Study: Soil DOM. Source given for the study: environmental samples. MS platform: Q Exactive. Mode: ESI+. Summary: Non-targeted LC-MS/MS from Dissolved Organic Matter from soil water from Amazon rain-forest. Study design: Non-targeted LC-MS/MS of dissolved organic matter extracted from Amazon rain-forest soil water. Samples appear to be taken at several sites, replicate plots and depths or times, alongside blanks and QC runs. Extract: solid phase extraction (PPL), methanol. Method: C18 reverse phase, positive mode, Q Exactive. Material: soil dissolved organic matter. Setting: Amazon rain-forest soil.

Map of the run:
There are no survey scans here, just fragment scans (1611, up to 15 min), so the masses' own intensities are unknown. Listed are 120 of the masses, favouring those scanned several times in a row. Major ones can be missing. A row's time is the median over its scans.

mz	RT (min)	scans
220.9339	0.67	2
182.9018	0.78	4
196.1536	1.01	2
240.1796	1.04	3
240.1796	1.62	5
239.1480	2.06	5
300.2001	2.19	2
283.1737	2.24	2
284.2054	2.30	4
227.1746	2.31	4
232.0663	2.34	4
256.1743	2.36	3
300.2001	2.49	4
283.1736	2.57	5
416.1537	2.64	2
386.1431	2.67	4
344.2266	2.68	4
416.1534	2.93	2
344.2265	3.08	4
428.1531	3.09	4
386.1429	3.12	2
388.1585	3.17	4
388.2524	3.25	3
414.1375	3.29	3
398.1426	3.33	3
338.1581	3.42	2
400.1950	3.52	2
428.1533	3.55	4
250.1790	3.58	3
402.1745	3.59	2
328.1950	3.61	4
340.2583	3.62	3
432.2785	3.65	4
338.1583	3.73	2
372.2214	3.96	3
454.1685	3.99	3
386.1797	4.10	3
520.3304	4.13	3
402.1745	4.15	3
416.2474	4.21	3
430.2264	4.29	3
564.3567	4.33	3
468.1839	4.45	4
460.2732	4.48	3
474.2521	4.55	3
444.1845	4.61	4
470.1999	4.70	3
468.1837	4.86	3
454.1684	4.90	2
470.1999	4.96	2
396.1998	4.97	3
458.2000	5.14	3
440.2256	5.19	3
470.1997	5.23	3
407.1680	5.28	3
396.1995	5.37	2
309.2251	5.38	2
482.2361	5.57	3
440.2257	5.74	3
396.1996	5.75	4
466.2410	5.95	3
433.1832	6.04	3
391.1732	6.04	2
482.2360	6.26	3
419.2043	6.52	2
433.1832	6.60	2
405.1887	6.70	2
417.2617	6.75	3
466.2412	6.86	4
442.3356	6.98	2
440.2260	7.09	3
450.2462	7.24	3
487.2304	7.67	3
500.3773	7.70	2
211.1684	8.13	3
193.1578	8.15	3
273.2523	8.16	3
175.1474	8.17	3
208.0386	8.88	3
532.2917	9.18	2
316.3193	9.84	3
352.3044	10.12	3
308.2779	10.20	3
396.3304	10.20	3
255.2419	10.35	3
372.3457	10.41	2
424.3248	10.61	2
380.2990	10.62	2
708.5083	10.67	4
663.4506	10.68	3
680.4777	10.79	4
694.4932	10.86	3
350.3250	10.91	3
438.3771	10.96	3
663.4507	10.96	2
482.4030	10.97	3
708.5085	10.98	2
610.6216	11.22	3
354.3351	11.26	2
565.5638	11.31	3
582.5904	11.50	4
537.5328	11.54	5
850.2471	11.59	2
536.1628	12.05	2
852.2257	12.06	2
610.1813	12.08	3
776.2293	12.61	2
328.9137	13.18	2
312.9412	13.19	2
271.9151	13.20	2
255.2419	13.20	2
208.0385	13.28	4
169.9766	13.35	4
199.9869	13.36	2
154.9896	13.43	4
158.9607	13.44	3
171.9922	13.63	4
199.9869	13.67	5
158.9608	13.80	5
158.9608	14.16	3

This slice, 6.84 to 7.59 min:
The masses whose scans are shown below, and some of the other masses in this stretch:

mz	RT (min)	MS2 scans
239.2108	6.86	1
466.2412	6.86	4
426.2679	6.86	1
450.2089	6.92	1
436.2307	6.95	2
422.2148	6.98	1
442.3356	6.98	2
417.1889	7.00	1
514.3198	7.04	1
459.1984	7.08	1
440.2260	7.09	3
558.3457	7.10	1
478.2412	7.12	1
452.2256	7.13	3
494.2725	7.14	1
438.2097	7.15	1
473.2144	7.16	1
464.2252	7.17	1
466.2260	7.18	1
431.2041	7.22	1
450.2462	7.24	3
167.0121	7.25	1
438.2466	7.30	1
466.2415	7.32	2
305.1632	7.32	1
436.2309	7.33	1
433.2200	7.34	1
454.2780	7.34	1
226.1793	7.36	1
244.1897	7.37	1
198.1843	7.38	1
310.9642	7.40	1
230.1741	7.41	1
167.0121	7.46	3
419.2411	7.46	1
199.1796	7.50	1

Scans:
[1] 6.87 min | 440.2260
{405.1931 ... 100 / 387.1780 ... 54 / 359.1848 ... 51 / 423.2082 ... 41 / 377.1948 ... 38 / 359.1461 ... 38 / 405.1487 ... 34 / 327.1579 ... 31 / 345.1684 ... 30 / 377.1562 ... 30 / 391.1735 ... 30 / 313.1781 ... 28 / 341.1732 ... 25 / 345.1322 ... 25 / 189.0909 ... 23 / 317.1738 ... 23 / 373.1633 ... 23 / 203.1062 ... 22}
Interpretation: C22H34NO8+; most likely C22H30O8 as [M+NH4]+. No structure assigned. Confidence 0.95.

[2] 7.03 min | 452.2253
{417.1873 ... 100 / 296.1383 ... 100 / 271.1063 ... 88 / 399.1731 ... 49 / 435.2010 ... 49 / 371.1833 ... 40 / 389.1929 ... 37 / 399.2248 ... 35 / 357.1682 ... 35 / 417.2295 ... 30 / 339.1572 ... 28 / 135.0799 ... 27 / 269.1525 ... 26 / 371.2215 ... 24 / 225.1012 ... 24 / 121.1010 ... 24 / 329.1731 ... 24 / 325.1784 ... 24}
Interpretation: Precursor loses H2O + NH3 to 417.1873. Ion formula probably C23H34NO8+. Confidence 0.79.

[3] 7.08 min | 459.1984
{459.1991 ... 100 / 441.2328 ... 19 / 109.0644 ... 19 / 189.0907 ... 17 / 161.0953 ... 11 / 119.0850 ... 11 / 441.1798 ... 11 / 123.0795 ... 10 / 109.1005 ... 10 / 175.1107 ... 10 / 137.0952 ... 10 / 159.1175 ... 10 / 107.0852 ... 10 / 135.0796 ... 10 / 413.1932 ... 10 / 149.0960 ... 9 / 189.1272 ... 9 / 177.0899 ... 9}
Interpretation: Precursor loses CH2O2 to 413.1932. Ion formula probably C23H32NaO8+. Another ion of the same compound would help confirm this. Confidence 0.55.

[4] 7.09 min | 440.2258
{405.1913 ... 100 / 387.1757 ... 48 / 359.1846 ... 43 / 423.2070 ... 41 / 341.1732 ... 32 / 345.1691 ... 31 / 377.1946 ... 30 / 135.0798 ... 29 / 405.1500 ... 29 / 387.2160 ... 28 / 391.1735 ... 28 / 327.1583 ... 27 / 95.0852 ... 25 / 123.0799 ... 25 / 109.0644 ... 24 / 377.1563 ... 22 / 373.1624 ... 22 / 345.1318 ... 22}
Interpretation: C22H34NO8+; most likely C22H30O8 as [M+NH4]+. No structure assigned. Confidence 0.93.

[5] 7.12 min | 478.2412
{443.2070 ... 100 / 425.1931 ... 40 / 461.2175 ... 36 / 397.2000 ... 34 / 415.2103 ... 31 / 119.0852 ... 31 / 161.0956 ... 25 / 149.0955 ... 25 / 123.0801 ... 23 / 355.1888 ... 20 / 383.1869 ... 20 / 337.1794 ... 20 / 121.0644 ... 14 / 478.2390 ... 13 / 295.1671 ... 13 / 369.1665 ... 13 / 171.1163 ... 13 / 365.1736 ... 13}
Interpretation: C25H36NO8+; most likely C25H32O8 as [M+NH4]+. No structure assigned. Confidence 0.94.

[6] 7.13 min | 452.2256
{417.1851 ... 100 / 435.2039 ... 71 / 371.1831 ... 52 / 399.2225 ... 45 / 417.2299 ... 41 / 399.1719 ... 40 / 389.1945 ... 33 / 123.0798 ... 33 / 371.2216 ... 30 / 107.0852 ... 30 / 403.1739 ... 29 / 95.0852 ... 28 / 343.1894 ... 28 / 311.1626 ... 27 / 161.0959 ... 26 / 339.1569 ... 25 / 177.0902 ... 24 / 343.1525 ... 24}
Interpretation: The ion is C23H34NO8+. Confidence 1.00.

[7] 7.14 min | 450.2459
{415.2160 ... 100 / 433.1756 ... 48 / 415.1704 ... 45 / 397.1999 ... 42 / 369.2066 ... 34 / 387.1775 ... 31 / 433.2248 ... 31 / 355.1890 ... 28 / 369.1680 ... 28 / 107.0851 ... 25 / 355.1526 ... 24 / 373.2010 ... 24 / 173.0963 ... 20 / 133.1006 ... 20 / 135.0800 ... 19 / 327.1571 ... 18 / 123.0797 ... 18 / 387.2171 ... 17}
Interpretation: C24H36NO7+; most likely C24H32O7 as [M+NH4]+. No structure assigned.

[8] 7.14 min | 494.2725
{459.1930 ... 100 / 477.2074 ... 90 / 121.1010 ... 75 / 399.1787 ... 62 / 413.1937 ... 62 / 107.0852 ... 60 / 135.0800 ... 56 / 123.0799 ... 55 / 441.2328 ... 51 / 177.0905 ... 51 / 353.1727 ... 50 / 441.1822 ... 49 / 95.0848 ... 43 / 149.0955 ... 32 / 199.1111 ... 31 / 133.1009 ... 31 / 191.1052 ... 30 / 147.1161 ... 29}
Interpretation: Ion formula probably C26H40NO8+. This scan alone may not settle the call. Confidence 0.84.

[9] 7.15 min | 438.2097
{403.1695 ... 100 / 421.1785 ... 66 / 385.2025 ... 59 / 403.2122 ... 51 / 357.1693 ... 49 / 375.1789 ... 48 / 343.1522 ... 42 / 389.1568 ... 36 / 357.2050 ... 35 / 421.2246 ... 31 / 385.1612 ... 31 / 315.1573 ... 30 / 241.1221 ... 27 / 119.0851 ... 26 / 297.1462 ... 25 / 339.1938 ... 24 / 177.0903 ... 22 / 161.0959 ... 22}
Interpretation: C22H32NO8+; most likely C22H28O8 as [M+NH4]+. No structure assigned. Confidence 0.92.

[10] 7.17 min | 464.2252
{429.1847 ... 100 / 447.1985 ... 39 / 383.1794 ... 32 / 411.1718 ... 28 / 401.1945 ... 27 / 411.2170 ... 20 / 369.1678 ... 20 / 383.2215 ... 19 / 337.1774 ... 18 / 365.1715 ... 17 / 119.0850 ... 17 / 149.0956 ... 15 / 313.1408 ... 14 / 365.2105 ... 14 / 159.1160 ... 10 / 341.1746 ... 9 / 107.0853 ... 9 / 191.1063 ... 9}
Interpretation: Precursor loses NH3 to 447.1985. C24H34NO8+; most likely C24H30O8 as [M+NH4]+. No structure assigned.

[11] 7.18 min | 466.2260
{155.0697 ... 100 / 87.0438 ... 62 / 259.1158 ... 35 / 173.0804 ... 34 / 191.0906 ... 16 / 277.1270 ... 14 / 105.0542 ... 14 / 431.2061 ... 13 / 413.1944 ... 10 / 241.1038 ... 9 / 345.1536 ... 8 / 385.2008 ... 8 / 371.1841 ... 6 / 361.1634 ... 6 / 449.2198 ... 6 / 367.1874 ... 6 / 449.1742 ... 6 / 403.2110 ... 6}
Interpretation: Likely CC(O)CC(=O)OC(C)CC(=O)OC(C)CC(=O)OC(C)CC(=O)OC(C)CC(=O)O (C20H32O11, [M+NH4]+). Confidence 0.71. Class: Carboxylic acids and derivatives.
Chance of each structure for C20H32O11 [M+NH4]+:
CC(O)CC(=O)OC(C)CC(=O)OC(C)CC(=O)OC(C)CC(=O)OC(C)CC(=O)O (0.71)
other (0.29)

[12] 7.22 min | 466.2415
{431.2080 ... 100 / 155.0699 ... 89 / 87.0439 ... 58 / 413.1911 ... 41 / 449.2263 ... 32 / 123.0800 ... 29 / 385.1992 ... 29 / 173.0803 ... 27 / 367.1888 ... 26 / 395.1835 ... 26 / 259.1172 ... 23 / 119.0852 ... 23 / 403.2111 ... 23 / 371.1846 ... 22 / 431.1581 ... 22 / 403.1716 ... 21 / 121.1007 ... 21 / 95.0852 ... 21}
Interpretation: C24H36NO8+; most likely C24H32O8 as [M+NH4]+. No structure assigned. Confidence 0.84.

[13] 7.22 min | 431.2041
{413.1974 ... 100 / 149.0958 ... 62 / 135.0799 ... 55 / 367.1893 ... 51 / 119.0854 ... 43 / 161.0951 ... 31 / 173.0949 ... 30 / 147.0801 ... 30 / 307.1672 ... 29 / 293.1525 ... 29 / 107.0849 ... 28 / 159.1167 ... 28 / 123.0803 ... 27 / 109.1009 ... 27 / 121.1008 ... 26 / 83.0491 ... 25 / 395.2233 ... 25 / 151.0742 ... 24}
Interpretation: Precursor loses CH2O2 + H2O to 367.1893. Low-mass fragments fit 159.1167 C12H15+, 149.0958 C10H13O+, 135.0799 C9H11O+, 119.0854 C9H11+, 107.0849 C8H11+. No confident formula. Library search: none.

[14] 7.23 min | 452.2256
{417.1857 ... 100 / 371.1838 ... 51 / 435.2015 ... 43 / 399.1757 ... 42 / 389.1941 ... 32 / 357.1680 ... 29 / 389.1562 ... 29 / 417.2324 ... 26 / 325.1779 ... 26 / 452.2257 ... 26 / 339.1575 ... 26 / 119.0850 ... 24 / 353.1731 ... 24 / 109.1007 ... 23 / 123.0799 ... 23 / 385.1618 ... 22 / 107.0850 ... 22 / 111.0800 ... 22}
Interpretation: C23H34NO8+; most likely C23H30O8 as [M+NH4]+. No structure assigned. Confidence 0.94.

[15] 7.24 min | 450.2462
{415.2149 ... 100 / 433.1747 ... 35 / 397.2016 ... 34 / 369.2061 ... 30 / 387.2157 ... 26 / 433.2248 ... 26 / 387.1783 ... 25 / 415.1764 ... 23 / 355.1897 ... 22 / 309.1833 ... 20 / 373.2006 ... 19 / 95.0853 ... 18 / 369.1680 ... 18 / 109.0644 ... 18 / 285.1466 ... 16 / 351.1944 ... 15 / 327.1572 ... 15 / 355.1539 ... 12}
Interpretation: Ion formula probably C24H36NO7+. This scan alone may not settle the call.

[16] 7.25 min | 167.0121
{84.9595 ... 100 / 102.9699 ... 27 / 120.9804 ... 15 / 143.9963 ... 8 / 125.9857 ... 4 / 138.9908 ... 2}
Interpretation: Reads as inorganic or metal-containing ion. Confidence 0.80.

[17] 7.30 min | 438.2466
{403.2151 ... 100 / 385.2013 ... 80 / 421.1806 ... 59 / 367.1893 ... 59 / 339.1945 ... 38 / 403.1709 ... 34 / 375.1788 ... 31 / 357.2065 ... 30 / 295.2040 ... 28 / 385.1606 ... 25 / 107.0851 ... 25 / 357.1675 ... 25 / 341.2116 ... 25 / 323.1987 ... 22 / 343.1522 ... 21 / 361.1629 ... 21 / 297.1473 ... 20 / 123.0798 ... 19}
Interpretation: C23H36NO7+; most likely C23H32O7 as [M+NH4]+. No structure assigned. Confidence 0.90.

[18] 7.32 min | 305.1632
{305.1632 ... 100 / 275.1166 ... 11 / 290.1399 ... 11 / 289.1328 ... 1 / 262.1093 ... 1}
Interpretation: C20H21N2O+; most likely C20H20N2O as [M+H]+. No structure assigned. Confidence 0.77.
Chance of each structure for C20H20N2O [M+H]+:
Cc1coc2c3ccc4c(c3c3[nH]cnc3c12)CCCC4(C)C (0.12)
other (0.88)

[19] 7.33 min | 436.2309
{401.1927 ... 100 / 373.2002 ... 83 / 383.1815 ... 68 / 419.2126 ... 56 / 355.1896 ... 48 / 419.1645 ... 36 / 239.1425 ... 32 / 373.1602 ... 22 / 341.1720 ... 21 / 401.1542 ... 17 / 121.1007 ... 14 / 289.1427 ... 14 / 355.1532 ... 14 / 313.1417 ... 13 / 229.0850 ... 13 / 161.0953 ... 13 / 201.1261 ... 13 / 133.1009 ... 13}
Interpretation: C23H34NO7+; most likely C23H30O7 as [M+NH4]+. No structure assigned. Confidence 0.90.

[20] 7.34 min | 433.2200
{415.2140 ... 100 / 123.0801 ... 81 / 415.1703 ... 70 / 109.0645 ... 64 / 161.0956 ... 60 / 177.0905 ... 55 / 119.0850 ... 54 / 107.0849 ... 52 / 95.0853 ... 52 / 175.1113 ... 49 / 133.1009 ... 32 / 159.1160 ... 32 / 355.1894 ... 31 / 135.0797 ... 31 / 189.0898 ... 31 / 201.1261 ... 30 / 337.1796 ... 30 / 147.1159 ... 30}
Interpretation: C24H33O7+; most likely C24H32O7 as [M+H]+. No structure assigned. Confidence 0.83.

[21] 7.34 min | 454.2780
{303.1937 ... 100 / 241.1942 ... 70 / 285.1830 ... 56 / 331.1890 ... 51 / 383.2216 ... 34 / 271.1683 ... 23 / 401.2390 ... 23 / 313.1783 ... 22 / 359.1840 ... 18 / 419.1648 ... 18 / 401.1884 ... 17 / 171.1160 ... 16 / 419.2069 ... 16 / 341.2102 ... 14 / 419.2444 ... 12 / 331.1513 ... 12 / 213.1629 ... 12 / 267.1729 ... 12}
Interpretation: The ion is C24H40NO7+. Confidence 0.96.

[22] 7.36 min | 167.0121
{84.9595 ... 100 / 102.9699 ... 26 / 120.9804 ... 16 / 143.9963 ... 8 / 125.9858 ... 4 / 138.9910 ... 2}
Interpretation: Reads as inorganic or metal-containing ion. Confidence 0.80.

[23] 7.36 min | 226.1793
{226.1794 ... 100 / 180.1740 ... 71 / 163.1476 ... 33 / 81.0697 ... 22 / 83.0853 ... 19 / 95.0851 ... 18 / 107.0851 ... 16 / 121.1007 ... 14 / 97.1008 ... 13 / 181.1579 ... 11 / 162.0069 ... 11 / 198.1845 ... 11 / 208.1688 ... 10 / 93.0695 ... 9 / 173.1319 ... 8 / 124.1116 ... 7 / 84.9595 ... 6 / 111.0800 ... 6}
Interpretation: Level 3: related to the [M+H-H2O]+ ion of Brassylic acid, O=C(O)CCCCCCCCCCCC(=O)O, with +HN -O (-0.9840 Da). That gives C13H24NO2+. The formula is firmer than the structure.

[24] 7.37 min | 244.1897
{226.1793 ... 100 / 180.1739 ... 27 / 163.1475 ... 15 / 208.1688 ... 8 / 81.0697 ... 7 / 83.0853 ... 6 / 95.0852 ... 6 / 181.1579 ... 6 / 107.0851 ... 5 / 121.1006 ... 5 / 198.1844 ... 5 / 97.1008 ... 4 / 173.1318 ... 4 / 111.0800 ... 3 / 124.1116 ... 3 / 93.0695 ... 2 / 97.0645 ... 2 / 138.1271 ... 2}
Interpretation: C13H26NO3+; most likely C13H25NO3 as [M+H]+. No structure assigned. Confidence 0.99.
Chance of each structure for C13H25NO3 [M+H]+:
13-amino-13-oxotridecanoic acid, NC(=O)CCCCCCCCCCCC(=O)O (in silico) (0.21)
other (0.79)

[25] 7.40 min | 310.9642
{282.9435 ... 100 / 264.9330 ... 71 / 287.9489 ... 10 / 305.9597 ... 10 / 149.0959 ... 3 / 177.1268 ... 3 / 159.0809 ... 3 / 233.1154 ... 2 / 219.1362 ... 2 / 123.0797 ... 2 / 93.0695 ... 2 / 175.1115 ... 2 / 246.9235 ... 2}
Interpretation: Reads as inorganic or metal-containing ion. Confidence 0.80.

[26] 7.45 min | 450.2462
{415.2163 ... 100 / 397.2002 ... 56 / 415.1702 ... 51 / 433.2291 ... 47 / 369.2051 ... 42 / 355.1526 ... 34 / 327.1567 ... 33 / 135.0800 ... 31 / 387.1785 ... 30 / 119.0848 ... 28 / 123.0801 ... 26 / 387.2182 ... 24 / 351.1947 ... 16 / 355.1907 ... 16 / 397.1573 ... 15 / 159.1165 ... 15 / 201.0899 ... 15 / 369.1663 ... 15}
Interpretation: C24H36NO7+; most likely C24H32O7 as [M+NH4]+. No structure assigned. Confidence 0.84.

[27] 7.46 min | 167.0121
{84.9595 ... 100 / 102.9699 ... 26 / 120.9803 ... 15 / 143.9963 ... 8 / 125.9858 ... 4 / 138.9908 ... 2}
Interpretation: Reads as inorganic or metal-containing ion. Confidence 0.80.

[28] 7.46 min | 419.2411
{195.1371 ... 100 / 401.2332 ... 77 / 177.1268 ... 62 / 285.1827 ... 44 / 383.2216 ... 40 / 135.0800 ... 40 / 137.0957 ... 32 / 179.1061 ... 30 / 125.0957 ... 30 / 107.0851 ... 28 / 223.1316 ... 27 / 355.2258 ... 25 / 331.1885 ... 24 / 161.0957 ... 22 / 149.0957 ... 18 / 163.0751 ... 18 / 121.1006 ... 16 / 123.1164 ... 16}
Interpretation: The ion is C24H35O6+. Confidence 1.00.

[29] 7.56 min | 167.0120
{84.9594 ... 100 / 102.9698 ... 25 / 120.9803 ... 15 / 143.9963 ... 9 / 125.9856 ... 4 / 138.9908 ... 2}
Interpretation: Reads as inorganic or metal-containing ion. Confidence 0.80.

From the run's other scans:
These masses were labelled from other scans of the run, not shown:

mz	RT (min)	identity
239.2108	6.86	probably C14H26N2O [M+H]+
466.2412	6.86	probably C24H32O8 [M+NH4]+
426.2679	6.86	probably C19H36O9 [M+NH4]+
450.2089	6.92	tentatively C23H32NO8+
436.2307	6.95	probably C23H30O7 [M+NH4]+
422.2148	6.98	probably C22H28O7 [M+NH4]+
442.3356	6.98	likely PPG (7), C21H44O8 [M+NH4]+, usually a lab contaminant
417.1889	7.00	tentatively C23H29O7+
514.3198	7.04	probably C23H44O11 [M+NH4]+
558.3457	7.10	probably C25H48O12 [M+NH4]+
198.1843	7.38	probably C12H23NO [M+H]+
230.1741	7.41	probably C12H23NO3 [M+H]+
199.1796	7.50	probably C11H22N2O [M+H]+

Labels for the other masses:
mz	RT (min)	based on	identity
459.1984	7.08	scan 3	tentatively C23H32NaO8+
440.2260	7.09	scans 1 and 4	probably C22H30O8 [M+NH4]+
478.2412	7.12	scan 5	probably C25H32O8 [M+NH4]+
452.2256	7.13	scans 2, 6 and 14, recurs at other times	probably C23H30O8 [M+NH4]+ (perhaps background, or a peak's tail)
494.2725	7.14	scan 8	tentatively C26H40NO8+
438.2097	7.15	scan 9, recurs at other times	probably C22H28O8 [M+NH4]+ (perhaps background, or a peak's tail)
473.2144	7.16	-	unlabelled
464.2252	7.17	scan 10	probably C24H30O8 [M+NH4]+
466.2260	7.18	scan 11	likely CC(O)CC(=O)OC(C)CC(=O)OC(C)CC(=O)OC(C)CC(=O)OC(C)CC(=O)O, C20H32O11 [M+NH4]+
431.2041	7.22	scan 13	unlabelled
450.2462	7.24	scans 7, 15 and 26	probably C24H32O7 [M+NH4]+
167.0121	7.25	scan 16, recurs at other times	probably an inorganic or metal-containing ion (perhaps background, or a peak's tail)
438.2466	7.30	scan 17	probably C23H32O7 [M+NH4]+
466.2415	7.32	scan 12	probably C24H32O8 [M+NH4]+
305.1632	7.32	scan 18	probably C20H20N2O [M+H]+
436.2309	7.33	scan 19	probably C23H30O7 [M+NH4]+
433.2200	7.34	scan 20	probably C24H32O7 [M+H]+
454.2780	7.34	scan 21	C24H40NO7+
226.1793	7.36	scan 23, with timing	probably [M+H-H2O]+ of the molecule that gives 244.1897 (C13H25NO3)
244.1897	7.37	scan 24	probably C13H25NO3 [M+H]+
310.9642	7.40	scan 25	probably an inorganic or metal-containing ion
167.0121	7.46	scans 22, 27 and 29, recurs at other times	probably an inorganic or metal-containing ion (perhaps background, or a peak's tail)
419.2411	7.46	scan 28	C24H35O6+

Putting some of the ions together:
- At 7.37 min, 2 masses probably come from one molecule, C13H25NO3: 244.1897 [M+H]+ and 226.1793 [M+H-H2O]+.